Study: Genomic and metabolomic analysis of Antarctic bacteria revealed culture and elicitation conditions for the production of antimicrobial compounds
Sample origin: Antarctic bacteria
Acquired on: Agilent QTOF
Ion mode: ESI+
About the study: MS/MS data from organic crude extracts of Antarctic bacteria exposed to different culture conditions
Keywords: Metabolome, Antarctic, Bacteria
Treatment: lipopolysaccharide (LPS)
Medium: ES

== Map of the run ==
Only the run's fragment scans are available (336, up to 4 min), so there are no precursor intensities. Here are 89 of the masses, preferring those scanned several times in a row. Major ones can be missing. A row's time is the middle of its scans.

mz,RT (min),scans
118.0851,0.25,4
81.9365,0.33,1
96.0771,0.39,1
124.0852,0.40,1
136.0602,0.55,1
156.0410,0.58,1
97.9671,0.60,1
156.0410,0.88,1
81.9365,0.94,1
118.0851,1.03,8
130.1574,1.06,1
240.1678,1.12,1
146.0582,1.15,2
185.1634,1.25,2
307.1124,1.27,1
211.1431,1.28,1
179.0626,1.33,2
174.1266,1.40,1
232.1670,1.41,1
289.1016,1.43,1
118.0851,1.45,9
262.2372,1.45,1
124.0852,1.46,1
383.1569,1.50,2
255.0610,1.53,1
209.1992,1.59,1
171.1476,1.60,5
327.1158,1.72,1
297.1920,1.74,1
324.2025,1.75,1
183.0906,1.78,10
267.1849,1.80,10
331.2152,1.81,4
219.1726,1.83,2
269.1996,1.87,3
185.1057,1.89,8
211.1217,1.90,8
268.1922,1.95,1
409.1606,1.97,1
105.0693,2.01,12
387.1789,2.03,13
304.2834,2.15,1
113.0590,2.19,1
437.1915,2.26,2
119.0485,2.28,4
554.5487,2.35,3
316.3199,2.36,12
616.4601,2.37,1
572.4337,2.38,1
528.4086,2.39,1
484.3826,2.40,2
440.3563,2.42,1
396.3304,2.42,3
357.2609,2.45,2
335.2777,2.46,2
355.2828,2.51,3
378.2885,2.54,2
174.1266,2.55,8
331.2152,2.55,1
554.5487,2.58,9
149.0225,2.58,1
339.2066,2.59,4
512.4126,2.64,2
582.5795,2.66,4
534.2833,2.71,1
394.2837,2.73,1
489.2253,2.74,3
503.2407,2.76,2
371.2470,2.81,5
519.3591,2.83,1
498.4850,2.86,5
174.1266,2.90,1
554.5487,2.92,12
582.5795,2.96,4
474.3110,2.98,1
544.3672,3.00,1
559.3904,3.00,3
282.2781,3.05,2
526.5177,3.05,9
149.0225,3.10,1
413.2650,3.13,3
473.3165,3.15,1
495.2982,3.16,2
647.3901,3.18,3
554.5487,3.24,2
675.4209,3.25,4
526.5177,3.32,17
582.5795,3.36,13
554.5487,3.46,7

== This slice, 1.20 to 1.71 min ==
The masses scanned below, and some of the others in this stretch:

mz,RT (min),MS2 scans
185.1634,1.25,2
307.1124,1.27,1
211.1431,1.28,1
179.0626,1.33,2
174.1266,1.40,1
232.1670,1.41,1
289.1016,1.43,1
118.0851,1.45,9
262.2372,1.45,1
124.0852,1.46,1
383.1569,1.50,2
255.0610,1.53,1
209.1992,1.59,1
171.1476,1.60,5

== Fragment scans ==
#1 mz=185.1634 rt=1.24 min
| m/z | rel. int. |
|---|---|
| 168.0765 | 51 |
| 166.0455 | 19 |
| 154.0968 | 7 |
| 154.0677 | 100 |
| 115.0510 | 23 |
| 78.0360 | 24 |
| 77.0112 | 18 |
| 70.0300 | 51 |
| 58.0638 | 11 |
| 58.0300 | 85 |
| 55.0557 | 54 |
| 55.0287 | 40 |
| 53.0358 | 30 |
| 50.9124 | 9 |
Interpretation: Best ion formula, uncertain: C10H21N2O+. A better scan would help confirm this. Some main peaks are unassigned, so the spectrum may be mixed.

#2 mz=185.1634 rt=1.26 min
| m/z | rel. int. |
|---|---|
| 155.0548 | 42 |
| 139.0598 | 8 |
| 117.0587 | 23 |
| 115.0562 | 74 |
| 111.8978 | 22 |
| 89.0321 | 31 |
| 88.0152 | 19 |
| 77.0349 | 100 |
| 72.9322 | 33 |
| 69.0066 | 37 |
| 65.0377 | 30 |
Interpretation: Best ion formula, uncertain: C10H21N2O+. A better scan would help confirm this. Some main peaks are unassigned, so the spectrum may be mixed.

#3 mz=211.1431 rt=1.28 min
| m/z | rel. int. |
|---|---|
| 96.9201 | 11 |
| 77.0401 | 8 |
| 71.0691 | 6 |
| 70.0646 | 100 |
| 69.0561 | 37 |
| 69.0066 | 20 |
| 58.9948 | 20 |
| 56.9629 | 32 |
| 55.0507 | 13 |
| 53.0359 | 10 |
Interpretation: C11H19N2O2+; most likely C11H18N2O2 as [M+H]+. No structure assigned.
Candidates for C11H18N2O2 [M+H]+, with the chance of each: Cyclo(proline-leucine), CC(C)CC1NC(=O)C2CCCN2C1=O 21% | other 79%
Assigned peaks: m/z 70.0646 C4H8N+ | m/z 69.0066 C2HN2O+

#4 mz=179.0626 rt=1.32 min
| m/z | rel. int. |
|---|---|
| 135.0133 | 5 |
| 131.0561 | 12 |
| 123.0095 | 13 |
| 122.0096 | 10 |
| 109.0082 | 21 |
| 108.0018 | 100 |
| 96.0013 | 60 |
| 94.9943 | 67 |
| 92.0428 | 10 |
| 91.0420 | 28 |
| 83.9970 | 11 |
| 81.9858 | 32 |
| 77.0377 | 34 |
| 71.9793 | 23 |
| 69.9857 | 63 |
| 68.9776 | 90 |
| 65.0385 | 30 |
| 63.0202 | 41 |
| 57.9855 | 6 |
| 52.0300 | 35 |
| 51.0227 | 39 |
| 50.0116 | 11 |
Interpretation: [M+H]+ of C9H10N2S; best candidate, uncertain: N,N-dimethyl-1,3-benzothiazol-2-amine, CN(C)c1nc2ccccc2s1.
Candidates for C9H10N2S [M+H]+, with the chance of each: N,N-dimethyl-1,3-benzothiazol-2-amine, CN(C)c1nc2ccccc2s1 60% | other 40%
Assigned peaks: m/z 94.9943 C5H3S+ (loss of C4H8N2) | m/z 77.0377 C6H5+ | m/z 68.9776 C3HS+ | m/z 65.0385 C5H5+ | m/z 51.0227 C4H3+

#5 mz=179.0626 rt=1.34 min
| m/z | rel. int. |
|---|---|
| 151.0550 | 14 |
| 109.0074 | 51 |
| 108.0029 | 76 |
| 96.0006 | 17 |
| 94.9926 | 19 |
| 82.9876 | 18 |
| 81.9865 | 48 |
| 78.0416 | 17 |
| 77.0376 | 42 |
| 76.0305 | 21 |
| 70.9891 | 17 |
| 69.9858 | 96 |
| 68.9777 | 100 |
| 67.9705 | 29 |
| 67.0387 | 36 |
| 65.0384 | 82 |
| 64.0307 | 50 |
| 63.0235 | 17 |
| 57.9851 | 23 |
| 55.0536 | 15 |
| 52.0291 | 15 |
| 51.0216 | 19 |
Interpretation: C9H11N2S+; most likely C9H10N2S as [M+H]+. No structure assigned.
Candidates for C9H10N2S [M+H]+, with the chance of each: N,N-dimethyl-1,3-benzothiazol-2-amine, CN(C)c1nc2ccccc2s1 14% | other 86%
Assigned peaks: m/z 77.0376 C6H5+ | m/z 68.9777 C3HS+ | m/z 65.0384 C5H5+ | m/z 63.0235 C5H3+ | m/z 55.0536 C4H7+ | m/z 51.0216 C4H3+

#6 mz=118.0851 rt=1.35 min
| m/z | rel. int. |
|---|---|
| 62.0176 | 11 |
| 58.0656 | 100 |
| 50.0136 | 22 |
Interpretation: Best ion formula, uncertain: C5H12NO2+. Class: Carboxylic acids and derivatives.
Assigned peaks: m/z 58.0656 C3H8N+ (loss of C2H4O2)

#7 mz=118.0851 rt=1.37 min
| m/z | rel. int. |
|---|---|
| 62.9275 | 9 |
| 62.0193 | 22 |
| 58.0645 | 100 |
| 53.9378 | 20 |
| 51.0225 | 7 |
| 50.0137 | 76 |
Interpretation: Best ion formula, uncertain: C5H12NO2+.
Assigned peaks: m/z 58.0645 C3H8N+ (loss of C2H4O2) | m/z 51.0225 C4H3+

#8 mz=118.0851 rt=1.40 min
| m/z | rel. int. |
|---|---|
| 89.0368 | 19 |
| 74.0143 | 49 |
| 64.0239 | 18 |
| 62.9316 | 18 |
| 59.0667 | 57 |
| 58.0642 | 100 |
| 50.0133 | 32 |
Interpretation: Best ion formula, uncertain: C5H12NO2+. Some main peaks are unassigned, so the spectrum may be mixed.

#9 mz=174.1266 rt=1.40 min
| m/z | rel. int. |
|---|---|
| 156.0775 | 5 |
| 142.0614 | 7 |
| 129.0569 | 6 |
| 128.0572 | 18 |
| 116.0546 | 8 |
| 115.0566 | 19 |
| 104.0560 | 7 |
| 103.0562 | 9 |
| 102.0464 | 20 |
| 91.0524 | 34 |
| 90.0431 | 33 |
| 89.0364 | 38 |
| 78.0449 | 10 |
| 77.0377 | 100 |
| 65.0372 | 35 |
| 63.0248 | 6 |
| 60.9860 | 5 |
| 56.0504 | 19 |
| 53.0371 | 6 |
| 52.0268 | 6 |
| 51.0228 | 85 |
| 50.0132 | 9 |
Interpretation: [M+H]+ of C12H15N; best candidate, uncertain: 2,2,4-Trimethyl-1,2-dihydroquinoline, CC1=CC(C)(C)Nc2ccccc21.
Candidates for C12H15N [M+H]+, with the chance of each: 2,2,4-Trimethyl-1,2-dihydroquinoline, CC1=CC(C)(C)Nc2ccccc21 55% | other 45%
Assigned peaks: m/z 91.0524 C7H7+ (loss of C5H9N) | m/z 77.0377 C6H5+ (loss of C6H11N) | m/z 65.0372 C5H5+ | m/z 56.0504 C3H6N+ | m/z 53.0371 C4H5+ | m/z 51.0228 C4H3+

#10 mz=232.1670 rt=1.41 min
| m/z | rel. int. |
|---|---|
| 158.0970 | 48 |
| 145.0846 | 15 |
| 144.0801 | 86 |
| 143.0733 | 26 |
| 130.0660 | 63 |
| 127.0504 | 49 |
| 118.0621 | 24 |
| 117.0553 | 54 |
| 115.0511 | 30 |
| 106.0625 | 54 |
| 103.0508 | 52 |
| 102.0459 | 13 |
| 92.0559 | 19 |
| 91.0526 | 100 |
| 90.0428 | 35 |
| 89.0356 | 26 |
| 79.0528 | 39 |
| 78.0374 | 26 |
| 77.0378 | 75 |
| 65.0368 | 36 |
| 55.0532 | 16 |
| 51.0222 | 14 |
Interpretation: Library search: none. Ranked ion formulas (unconfirmed): C15H22NO+, score 0.40. By mass alone: 55.0532 C4H7+.

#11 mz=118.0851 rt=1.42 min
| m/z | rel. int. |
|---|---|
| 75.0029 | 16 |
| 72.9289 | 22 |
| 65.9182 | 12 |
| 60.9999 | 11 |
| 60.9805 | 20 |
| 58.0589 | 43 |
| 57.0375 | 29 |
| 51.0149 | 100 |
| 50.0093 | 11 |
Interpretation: Composition C5H12NO2+; not identified further. A better scan would help confirm this. Some main peaks are unassigned, so the spectrum may be mixed.

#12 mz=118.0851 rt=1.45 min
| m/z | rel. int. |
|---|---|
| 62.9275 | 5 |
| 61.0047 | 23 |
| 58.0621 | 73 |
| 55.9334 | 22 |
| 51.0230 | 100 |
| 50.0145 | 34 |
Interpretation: Composition C5H12NO2+; not identified further. A better scan would help confirm this.
Assigned peaks: m/z 51.0230 C4H3+

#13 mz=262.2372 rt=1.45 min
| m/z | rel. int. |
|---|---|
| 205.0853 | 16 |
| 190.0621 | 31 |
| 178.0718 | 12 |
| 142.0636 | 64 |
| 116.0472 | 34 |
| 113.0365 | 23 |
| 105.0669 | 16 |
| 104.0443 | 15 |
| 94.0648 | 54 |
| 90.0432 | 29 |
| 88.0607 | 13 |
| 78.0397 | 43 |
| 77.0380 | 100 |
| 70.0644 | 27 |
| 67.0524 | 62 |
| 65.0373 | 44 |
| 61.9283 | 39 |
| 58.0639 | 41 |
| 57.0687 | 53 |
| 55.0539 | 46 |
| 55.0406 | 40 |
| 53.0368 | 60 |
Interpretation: C14H32NO3+; most likely C14H31NO3 as [M+H]+. No structure assigned. A better scan would help confirm this.
Assigned peaks: m/z 94.0648 C6H8N+ | m/z 77.0380 C6H5+ | m/z 70.0644 C4H8N+ | m/z 67.0524 C5H7+ | m/z 65.0373 C5H5+ | m/z 58.0639 C3H8N+ | m/z 57.0687 C4H9+ | m/z 55.0539 C4H7+ | m/z 53.0368 C4H5+

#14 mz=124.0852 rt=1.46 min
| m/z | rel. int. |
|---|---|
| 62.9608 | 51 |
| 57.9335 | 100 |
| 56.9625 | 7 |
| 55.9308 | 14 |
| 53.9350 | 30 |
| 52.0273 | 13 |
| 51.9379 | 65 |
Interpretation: Likely inorganic or metal-containing ion. A better scan would help confirm this.

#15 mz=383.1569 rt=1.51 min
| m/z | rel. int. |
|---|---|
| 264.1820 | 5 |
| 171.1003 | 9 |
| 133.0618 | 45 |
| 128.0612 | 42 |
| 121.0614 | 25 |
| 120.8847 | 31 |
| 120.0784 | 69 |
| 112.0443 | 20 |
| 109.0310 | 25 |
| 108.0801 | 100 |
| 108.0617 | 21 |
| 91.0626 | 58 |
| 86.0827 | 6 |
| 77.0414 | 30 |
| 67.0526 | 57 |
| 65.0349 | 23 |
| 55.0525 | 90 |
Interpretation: Best ion formula, uncertain: C16H24N5O4S+. What was isolated is the M+1 isotope of that ion.

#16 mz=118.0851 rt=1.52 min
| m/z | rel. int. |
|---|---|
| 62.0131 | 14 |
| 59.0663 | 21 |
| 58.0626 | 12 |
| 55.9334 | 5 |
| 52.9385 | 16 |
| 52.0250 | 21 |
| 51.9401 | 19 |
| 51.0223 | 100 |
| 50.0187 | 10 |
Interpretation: Composition C5H12NO2+; not identified further. A better scan would help confirm this. Some main peaks are unassigned, so the spectrum may be mixed.

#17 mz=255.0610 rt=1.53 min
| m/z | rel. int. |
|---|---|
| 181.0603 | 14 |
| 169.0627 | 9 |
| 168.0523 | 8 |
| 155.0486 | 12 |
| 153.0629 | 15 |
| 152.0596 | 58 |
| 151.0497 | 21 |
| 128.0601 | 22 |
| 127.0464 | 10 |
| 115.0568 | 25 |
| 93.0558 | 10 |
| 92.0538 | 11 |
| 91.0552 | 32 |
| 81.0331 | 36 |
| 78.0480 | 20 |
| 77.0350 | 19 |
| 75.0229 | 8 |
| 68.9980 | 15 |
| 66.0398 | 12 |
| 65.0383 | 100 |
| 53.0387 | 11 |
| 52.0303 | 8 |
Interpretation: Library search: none. Formula: undetermined. Losses from the precursor: C2H2O3 to 181.0603. By mass alone: 53.0387 C4H5+.

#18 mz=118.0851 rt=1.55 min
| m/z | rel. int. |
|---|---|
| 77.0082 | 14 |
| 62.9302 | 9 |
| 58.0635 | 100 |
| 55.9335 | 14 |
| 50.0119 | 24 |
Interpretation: Composition C5H12NO2+; not identified further. A better scan would help confirm this.
Assigned peaks: m/z 58.0635 C3H8N+ (loss of C2H4O2)

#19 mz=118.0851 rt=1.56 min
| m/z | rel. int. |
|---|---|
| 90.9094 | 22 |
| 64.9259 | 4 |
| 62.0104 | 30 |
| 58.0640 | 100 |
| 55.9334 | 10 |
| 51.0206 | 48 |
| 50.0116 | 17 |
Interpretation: Composition C5H12NO2+; not identified further. A better scan would help confirm this. Some main peaks are unassigned, so the spectrum may be mixed.

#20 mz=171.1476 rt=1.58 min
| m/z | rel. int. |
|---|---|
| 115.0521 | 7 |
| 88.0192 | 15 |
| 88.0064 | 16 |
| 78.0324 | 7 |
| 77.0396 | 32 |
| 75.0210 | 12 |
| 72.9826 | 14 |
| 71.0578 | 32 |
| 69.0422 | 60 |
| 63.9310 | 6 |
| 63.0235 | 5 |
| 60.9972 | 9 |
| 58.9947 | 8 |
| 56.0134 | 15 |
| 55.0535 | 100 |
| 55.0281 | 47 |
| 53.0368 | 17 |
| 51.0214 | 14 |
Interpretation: C9H19N2O+; most likely C9H18N2O as [M+H]+. No structure assigned. A better scan would help confirm this.
Assigned peaks: m/z 78.0324 C5H4N+ | m/z 77.0396 C6H5+ | m/z 63.0235 C5H3+ | m/z 56.0134 C2H2NO+ | m/z 55.0535 C4H7+ | m/z 55.0281 C2H3N2+ | m/z 53.0368 C4H5+ | m/z 51.0214 C4H3+

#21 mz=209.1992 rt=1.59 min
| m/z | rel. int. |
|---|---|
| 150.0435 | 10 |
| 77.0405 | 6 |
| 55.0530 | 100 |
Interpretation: Composition C13H25N2+; not identified further. A better scan would help confirm this.
Candidates for C13H24N2 [M+H]+, with the chance of each: N,N'-dicyclohexylmethanimidamide, C(=NC1CCCCC1)NC1CCCCC1 13% | other 87%
Assigned peaks: m/z 55.0530 C4H7+

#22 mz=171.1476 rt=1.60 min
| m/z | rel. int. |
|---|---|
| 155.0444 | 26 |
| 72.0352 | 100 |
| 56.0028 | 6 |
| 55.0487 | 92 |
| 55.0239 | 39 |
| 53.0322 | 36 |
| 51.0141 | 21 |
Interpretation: Best ion formula, uncertain: C9H19N2O+. Some main peaks are unassigned, so the spectrum may be mixed.

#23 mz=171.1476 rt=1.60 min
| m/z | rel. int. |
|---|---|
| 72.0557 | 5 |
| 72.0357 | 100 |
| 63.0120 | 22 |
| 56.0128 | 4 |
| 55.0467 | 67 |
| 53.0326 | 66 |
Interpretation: Best ion formula, uncertain: C9H19N2O+. Some main peaks are unassigned, so the spectrum may be mixed.

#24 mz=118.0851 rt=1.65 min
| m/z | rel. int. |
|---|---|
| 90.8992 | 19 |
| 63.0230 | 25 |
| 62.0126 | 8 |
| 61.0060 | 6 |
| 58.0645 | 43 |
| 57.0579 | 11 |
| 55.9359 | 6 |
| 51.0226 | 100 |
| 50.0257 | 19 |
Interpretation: Composition C5H12NO2+; not identified further. A better scan would help confirm this.
Assigned peaks: m/z 58.0645 C3H8N+ (loss of C2H4O2) | m/z 51.0226 C4H3+

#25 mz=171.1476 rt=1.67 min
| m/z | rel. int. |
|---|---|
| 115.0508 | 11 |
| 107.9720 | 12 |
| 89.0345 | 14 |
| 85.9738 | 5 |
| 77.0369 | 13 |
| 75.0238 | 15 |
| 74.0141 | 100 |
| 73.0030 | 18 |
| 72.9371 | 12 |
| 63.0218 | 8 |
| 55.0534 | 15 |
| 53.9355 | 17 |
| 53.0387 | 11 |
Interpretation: Best ion formula, uncertain: C9H19N2O+. A better scan would help confirm this.

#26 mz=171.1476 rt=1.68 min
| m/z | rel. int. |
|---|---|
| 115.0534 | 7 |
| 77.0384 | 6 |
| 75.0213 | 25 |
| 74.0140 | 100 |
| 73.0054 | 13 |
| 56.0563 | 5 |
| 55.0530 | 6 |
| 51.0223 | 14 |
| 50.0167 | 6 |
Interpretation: Best ion formula, uncertain: C9H19N2O+. A better scan would help confirm this.

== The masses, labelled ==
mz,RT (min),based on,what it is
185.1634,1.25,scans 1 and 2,tentatively C10H21N2O+ (the spectrum may be mixed)
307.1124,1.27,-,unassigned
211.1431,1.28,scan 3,probably C11H18N2O2 [M+H]+
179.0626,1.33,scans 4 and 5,"tentatively N,N-dimethyl-1,3-benzothiazol-2-amine, C9H10N2S [M+H]+, usually a lab contaminant"
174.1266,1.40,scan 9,"tentatively 2,2,4-Trimethyl-1,2-dihydroquinoline, C12H15N [M+H]+, usually a lab contaminant"
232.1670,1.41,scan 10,unassigned
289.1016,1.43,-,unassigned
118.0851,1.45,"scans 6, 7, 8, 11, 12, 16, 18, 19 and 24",tentatively C5H12NO2+
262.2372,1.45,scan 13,probably C14H31NO3 [M+H]+
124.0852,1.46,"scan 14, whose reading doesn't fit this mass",unassigned
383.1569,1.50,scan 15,perhaps an isotope peak of C16H24N5O4S+
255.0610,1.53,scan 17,unassigned
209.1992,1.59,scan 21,probably C13H25N2+
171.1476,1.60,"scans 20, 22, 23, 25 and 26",probably C9H18N2O [M+H]+